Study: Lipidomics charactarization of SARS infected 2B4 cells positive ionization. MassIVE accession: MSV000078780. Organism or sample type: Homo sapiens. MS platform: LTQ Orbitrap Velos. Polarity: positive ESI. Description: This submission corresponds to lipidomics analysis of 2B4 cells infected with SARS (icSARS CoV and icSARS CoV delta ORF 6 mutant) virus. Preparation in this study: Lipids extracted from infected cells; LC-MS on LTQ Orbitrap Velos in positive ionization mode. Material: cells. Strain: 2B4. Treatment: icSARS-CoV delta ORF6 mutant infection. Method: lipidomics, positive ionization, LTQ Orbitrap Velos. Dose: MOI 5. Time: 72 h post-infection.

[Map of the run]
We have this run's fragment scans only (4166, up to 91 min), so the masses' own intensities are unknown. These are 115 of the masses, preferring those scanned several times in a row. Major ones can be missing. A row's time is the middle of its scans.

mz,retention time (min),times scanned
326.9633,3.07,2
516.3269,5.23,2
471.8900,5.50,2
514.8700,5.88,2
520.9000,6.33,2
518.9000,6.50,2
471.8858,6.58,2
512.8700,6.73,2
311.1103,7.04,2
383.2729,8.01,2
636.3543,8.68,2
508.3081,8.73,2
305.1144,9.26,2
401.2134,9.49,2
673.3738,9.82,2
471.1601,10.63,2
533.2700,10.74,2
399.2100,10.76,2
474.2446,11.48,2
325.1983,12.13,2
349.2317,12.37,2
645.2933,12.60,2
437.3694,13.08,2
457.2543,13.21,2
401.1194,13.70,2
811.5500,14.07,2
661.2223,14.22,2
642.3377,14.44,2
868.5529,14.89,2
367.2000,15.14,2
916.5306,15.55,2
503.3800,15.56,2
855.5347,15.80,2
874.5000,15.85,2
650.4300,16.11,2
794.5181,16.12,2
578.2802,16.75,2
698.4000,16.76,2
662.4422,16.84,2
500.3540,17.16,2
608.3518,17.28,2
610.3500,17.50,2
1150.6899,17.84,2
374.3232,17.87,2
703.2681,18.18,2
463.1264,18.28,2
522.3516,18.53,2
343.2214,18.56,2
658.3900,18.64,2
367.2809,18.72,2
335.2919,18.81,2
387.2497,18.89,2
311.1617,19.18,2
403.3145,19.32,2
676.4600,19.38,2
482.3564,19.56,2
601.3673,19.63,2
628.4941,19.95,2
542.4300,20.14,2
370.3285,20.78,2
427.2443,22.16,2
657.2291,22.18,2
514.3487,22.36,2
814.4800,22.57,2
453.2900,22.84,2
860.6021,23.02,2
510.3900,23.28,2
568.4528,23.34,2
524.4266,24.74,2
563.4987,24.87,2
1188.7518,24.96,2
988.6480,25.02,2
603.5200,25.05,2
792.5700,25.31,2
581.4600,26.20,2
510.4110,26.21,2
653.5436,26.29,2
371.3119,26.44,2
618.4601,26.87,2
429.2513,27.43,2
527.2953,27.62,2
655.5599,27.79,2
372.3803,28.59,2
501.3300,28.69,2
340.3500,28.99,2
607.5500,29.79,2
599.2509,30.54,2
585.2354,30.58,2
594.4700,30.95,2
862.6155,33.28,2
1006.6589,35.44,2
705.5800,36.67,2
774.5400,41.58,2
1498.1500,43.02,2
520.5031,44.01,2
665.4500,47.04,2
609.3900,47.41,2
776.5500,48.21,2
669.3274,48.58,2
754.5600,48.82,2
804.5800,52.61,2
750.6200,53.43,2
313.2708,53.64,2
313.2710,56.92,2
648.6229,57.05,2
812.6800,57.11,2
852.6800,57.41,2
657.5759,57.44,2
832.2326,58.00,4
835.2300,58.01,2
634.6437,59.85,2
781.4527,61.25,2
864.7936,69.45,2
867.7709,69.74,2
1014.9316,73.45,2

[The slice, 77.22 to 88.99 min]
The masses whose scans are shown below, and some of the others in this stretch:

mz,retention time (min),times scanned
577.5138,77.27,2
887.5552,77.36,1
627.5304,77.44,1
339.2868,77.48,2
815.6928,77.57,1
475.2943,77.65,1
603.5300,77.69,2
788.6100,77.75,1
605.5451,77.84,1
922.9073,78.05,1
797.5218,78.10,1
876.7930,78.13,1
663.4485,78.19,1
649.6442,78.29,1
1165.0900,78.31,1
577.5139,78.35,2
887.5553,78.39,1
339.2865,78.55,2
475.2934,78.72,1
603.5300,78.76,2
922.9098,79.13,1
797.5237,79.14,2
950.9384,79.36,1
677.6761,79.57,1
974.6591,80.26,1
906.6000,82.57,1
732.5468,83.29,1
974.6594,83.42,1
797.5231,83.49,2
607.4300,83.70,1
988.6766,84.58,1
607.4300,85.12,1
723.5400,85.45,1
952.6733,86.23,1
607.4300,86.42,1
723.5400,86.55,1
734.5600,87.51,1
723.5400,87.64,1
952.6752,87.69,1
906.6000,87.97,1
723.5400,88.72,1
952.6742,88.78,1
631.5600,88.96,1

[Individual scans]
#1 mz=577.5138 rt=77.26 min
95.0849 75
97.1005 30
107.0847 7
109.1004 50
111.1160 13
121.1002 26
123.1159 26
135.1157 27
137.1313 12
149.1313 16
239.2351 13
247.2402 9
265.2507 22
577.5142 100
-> The ion is C37H69O4+. Class: Glycerolipids.
Annotated peaks:
- 95.0849: C7H11+
- 97.1005: C7H13+
- 107.0847: C8H11+
- 109.1004: C8H13+
- 111.1160: C8H15+
- 121.1002: C9H13+
- 123.1159: C9H15+
- 135.1157: C10H15+
- 137.1313: C10H17+
- 149.1313: C11H17+
- 239.2351: C16H31O+
- 247.2402: C18H31+
- 265.2507: C18H33O+
- 577.5142: C37H69O4+ precursor

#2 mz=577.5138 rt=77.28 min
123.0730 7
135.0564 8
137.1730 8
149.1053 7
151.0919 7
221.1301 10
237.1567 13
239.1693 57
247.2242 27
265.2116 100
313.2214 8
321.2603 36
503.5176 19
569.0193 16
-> The ion is C37H69O4+. A better scan would help confirm this.

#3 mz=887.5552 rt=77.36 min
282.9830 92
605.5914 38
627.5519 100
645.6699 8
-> Tentatively the lipid PI 36:1 (C45H85O13P, [M+Na]+). A better scan would help confirm this.
Annotated peaks:
- 627.5519: C38H75O6+

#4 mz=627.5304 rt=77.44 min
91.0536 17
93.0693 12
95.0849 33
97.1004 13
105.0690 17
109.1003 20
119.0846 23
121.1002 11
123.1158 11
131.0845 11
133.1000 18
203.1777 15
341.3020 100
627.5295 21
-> Ion C41H71O4+, likely [M+H-H2O]+ of C41H72O5; structure open. Class: Glycerolipids.
Annotated peaks:
- 91.0536: C7H7+
- 93.0693: C7H9+
- 95.0849: C7H11+
- 97.1004: C7H13+
- 105.0690: C8H9+
- 109.1003: C8H13+
- 119.0846: C9H11+
- 121.1002: C9H13+
- 123.1158: C9H15+
- 131.0845: C10H11+
- 133.1000: C10H13+
- 203.1777: C15H23+
- 341.3020: C21H41O3+
- 627.5295: C41H71O4+ precursor

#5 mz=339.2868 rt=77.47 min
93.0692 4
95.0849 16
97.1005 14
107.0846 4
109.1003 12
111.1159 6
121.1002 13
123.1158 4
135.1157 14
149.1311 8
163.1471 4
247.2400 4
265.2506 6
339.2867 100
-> The ion is C21H39O3+. May be an in-source fragment.
Annotated peaks:
- 93.0692: C7H9+
- 95.0849: C7H11+
- 97.1005: C7H13+
- 107.0846: C8H11+
- 109.1003: C8H13+
- 111.1159: C8H15+
- 121.1002: C9H13+
- 123.1158: C9H15+
- 135.1157: C10H15+
- 149.1311: C11H17+
- 163.1471: C12H19+
- 247.2400: C18H31+
- 265.2506: C18H33O+
- 339.2867: C21H39O3+ precursor

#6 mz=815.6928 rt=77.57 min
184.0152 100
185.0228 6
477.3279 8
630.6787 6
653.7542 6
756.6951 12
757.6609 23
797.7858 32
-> Tentative composition C47H96N2O6P+.
Annotated peaks:
- 184.0152: C7H7NO3P+
- 756.6951: C46H95NO4P+

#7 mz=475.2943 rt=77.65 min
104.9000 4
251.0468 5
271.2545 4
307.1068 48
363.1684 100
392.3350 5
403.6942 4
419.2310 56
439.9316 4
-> Ion C28H44O4P+, likely [M+H]+ of C28H43O4P; structure open. Class: Organic phosphoric acids and derivatives.
Annotated peaks:
- 307.1068: C16H20O4P+
- 363.1684: C20H28O4P+
- 419.2310: C24H36O4P+
Structure candidates for C28H43O4P [M+H]+, most likely first:
- bis(2,4-ditert-butylphenyl) hydrogen phosphate, CC(C)(C)c1ccc(OP(=O)(O)Oc2ccc(C(C)(C)C)cc2C(C)(C)C)c(C(C)(C)C)c1: 0.35
- not listed: 0.65

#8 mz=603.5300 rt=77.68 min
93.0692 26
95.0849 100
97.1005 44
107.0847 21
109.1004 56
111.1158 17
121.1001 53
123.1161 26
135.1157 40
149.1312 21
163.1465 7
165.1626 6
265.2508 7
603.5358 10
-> Ion C39H71O4+, likely [M+H-H2O]+ of C39H72O5; structure open. Class: Glycerolipids.
Annotated peaks:
- 93.0692: C7H9+
- 95.0849: C7H11+
- 97.1005: C7H13+
- 107.0847: C8H11+
- 109.1004: C8H13+
- 111.1158: C8H15+
- 121.1001: C9H13+
- 123.1161: C9H15+
- 135.1157: C10H15+
- 149.1312: C11H17+
- 163.1465: C12H19+
- 165.1626: C12H21+
- 265.2508: C18H33O+
- 603.5358: C39H71O4+ precursor

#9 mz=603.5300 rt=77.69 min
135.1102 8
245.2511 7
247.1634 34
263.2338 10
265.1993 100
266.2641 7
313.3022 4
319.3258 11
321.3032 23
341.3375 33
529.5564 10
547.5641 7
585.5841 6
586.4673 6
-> Tentative composition C39H71O4+.

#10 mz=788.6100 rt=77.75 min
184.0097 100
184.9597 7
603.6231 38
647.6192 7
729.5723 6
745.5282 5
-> Tentative composition C44H87NO8P+. A better scan would help confirm this.

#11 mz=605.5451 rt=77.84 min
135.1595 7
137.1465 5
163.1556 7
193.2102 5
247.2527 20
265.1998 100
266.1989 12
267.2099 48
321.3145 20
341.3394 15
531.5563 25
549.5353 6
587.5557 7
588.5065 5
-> Tentative composition C39H73O4+.

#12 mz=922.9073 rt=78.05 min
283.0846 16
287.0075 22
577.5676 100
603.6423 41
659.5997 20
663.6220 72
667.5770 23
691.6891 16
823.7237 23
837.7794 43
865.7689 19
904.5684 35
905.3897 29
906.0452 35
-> Tentative composition C59H120NO5+. A better scan would help confirm this. Much of the strong signal is not assigned to this ion.

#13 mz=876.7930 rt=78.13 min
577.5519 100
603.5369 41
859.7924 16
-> Tentative composition C55H106NO6+.
Annotated peaks:
- 577.5519: C38H73O3+
- 859.7924: C55H105NO5+•

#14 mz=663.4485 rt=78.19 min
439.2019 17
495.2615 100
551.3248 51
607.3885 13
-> Likely Tris(2,4-di-tert-butylphenyl)phosphate, CC(C)(C)c1ccc(OP(=O)(Oc2ccc(C(C)(C)C)cc2C(C)(C)C)Oc2ccc(C(C)(C)C)cc2C(C)(C)C)c(C(C)(C)C)c1 or a close isomer (C42H63O4P, [M+H]+).
Annotated peaks:
- 495.2615: C30H40O4P+
- 551.3248: C34H48O4P+
- 607.3885: C38H56O4P+
Structure candidates for C42H63O4P [M+H]+, most likely first:
- Tris(2,4-di-tert-butylphenyl)phosphate, CC(C)(C)c1ccc(OP(=O)(Oc2ccc(C(C)(C)C)cc2C(C)(C)C)Oc2ccc(C(C)(C)C)cc2C(C)(C)C)c(C(C)(C)C)c1: 0.43
- tris(3,5-ditert-butylphenyl) phosphate, CC(C)(C)c1cc(OP(=O)(Oc2cc(C(C)(C)C)cc(C(C)(C)C)c2)Oc2cc(C(C)(C)C)cc(C(C)(C)C)c2)cc(C(C)(C)C)c1: 0.04
- not listed: 0.53

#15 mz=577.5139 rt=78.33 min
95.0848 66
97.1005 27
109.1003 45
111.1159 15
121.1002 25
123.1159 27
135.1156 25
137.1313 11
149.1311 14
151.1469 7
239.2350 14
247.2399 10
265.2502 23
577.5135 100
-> The ion is C37H69O4+. Class: Glycerolipids.
Annotated peaks:
- 95.0848: C7H11+
- 97.1005: C7H13+
- 109.1003: C8H13+
- 111.1159: C8H15+
- 121.1002: C9H13+
- 123.1159: C9H15+
- 135.1156: C10H15+
- 137.1313: C10H17+
- 149.1311: C11H17+
- 151.1469: C11H19+
- 239.2350: C16H31O+
- 247.2399: C18H31+
- 265.2502: C18H33O+
- 577.5135: C37H69O4+ precursor

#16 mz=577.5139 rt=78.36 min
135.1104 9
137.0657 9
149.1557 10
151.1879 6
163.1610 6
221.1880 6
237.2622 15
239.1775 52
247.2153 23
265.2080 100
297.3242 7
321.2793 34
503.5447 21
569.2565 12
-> The ion is C37H69O4+. A better scan would help confirm this.

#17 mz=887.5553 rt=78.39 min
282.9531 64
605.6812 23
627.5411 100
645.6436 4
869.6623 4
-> Tentatively the lipid PI 38:4 (C47H83O13P, [M+H]+). A better scan would help confirm this.
Annotated peaks:
- 627.5411: C38H76O4P+

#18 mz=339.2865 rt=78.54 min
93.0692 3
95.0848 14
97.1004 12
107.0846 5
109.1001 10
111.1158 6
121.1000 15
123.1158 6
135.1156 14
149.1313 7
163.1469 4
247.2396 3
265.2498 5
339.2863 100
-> The ion is C21H39O3+.
Annotated peaks:
- 93.0692: C7H9+
- 95.0848: C7H11+
- 97.1004: C7H13+
- 107.0846: C8H11+
- 109.1001: C8H13+
- 111.1158: C8H15+
- 121.1000: C9H13+
- 123.1158: C9H15+
- 135.1156: C10H15+
- 149.1313: C11H17+
- 163.1469: C12H19+
- 247.2396: C18H31+
- 265.2498: C18H33O+
- 339.2863: C21H39O3+ precursor

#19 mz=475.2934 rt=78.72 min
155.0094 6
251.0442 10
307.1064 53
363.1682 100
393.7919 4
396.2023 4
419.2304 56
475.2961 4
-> Ion C28H44O4P+, likely [M+H]+ of C28H43O4P; structure open. Class: Organic phosphoric acids and derivatives.
Annotated peaks:
- 251.0442: C12H12O4P+
- 307.1064: C16H20O4P+
- 363.1682: C20H28O4P+
- 419.2304: C24H36O4P+
- 475.2961: C28H44O4P+ precursor
Structure candidates for C28H43O4P [M+H]+, most likely first:
- bis(2,4-ditert-butylphenyl) hydrogen phosphate, CC(C)(C)c1ccc(OP(=O)(O)Oc2ccc(C(C)(C)C)cc2C(C)(C)C)c(C(C)(C)C)c1: 0.35
- not listed: 0.65

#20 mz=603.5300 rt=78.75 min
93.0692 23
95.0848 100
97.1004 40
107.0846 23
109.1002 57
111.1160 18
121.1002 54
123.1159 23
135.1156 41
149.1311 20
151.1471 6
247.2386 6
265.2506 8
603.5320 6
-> Ion C39H71O4+, likely [M+H-H2O]+ of C39H72O5; structure open. Class: Glycerolipids.
Annotated peaks:
- 93.0692: C7H9+
- 95.0848: C7H11+
- 97.1004: C7H13+
- 107.0846: C8H11+
- 109.1002: C8H13+
- 111.1160: C8H15+
- 121.1002: C9H13+
- 123.1159: C9H15+
- 135.1156: C10H15+
- 149.1311: C11H17+
- 151.1471: C11H19+
- 265.2506: C18H33O+
- 603.5320: C39H71O4+ precursor

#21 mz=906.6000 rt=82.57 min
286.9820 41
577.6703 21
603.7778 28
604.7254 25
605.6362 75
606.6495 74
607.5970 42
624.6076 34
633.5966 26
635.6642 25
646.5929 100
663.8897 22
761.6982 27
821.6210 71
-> Tentative composition C47H89NO13P+.

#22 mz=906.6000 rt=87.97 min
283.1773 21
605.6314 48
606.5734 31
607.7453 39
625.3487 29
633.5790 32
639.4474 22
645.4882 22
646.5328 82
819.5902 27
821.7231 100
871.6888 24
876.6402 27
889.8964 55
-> Tentative composition C47H89NO13P+. This ion alone may not settle the call.

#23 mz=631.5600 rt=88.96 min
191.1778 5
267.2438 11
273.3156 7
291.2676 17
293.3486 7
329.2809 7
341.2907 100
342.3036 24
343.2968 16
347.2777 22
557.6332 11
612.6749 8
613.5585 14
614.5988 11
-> Tentative composition C41H75O4+.

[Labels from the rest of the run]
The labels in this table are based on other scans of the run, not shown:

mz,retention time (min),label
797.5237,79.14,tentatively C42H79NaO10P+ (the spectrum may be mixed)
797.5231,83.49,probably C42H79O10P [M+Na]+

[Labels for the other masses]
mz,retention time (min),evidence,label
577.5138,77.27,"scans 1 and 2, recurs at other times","C37H69O4+ (perhaps background, or a peak's tail)"
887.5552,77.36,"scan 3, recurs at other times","tentatively PI 36:1, C45H85O13P [M+Na]+ (perhaps background, or a peak's tail)"
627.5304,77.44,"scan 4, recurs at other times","probably C41H72O5 [M+H-H2O]+ (perhaps background, or a peak's tail)"
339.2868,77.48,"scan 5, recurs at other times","C21H39O3+ (perhaps background, or a peak's tail)"
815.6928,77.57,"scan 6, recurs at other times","tentatively C47H96N2O6P+ (perhaps background, or a peak's tail)"
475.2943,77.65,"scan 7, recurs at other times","probably C28H43O4P [M+H]+ (perhaps background, or a peak's tail)"
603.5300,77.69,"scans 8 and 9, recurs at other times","probably C39H72O5 [M+H-H2O]+ (perhaps background, or a peak's tail)"
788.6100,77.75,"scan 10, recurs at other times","tentatively C44H87NO8P+ (perhaps background, or a peak's tail)"
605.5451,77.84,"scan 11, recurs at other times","tentatively C39H73O4+ (perhaps background, or a peak's tail)"
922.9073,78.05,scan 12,tentatively C59H120NO5+ (the spectrum may be mixed)
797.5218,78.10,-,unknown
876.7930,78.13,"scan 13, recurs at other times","tentatively C55H106NO6+ (perhaps background, or a peak's tail)"
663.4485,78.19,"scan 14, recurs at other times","likely Tris(2,4-di-tert-butylphenyl)phosphate or an isomer, C42H63O4P [M+H]+, usually a lab contaminant (perhaps background, or a peak's tail)"
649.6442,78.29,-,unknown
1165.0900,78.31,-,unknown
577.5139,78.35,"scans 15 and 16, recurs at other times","C37H69O4+ (perhaps background, or a peak's tail)"
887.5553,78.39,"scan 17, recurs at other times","tentatively PI 38:4, C47H83O13P [M+H]+ (perhaps background, or a peak's tail)"
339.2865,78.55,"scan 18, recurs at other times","C21H39O3+ (perhaps background, or a peak's tail)"
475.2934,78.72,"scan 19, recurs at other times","probably C28H43O4P [M+H]+ (perhaps background, or a peak's tail)"
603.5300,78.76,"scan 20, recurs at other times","probably C39H72O5 [M+H-H2O]+ (perhaps background, or a peak's tail)"
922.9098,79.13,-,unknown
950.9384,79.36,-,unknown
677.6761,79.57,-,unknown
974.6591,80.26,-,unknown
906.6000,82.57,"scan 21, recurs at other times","tentatively C47H89NO13P+ (perhaps background, or a peak's tail)"
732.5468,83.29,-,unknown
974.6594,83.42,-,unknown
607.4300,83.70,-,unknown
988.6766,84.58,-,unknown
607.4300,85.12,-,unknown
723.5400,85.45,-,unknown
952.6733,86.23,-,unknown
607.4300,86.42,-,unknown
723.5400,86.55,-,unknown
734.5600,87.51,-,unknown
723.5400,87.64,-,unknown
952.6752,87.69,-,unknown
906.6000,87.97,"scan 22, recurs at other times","tentatively C47H89NO13P+ (perhaps background, or a peak's tail)"
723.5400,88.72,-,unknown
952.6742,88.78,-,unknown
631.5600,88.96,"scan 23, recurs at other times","tentatively C41H75O4+ (perhaps background, or a peak's tail)"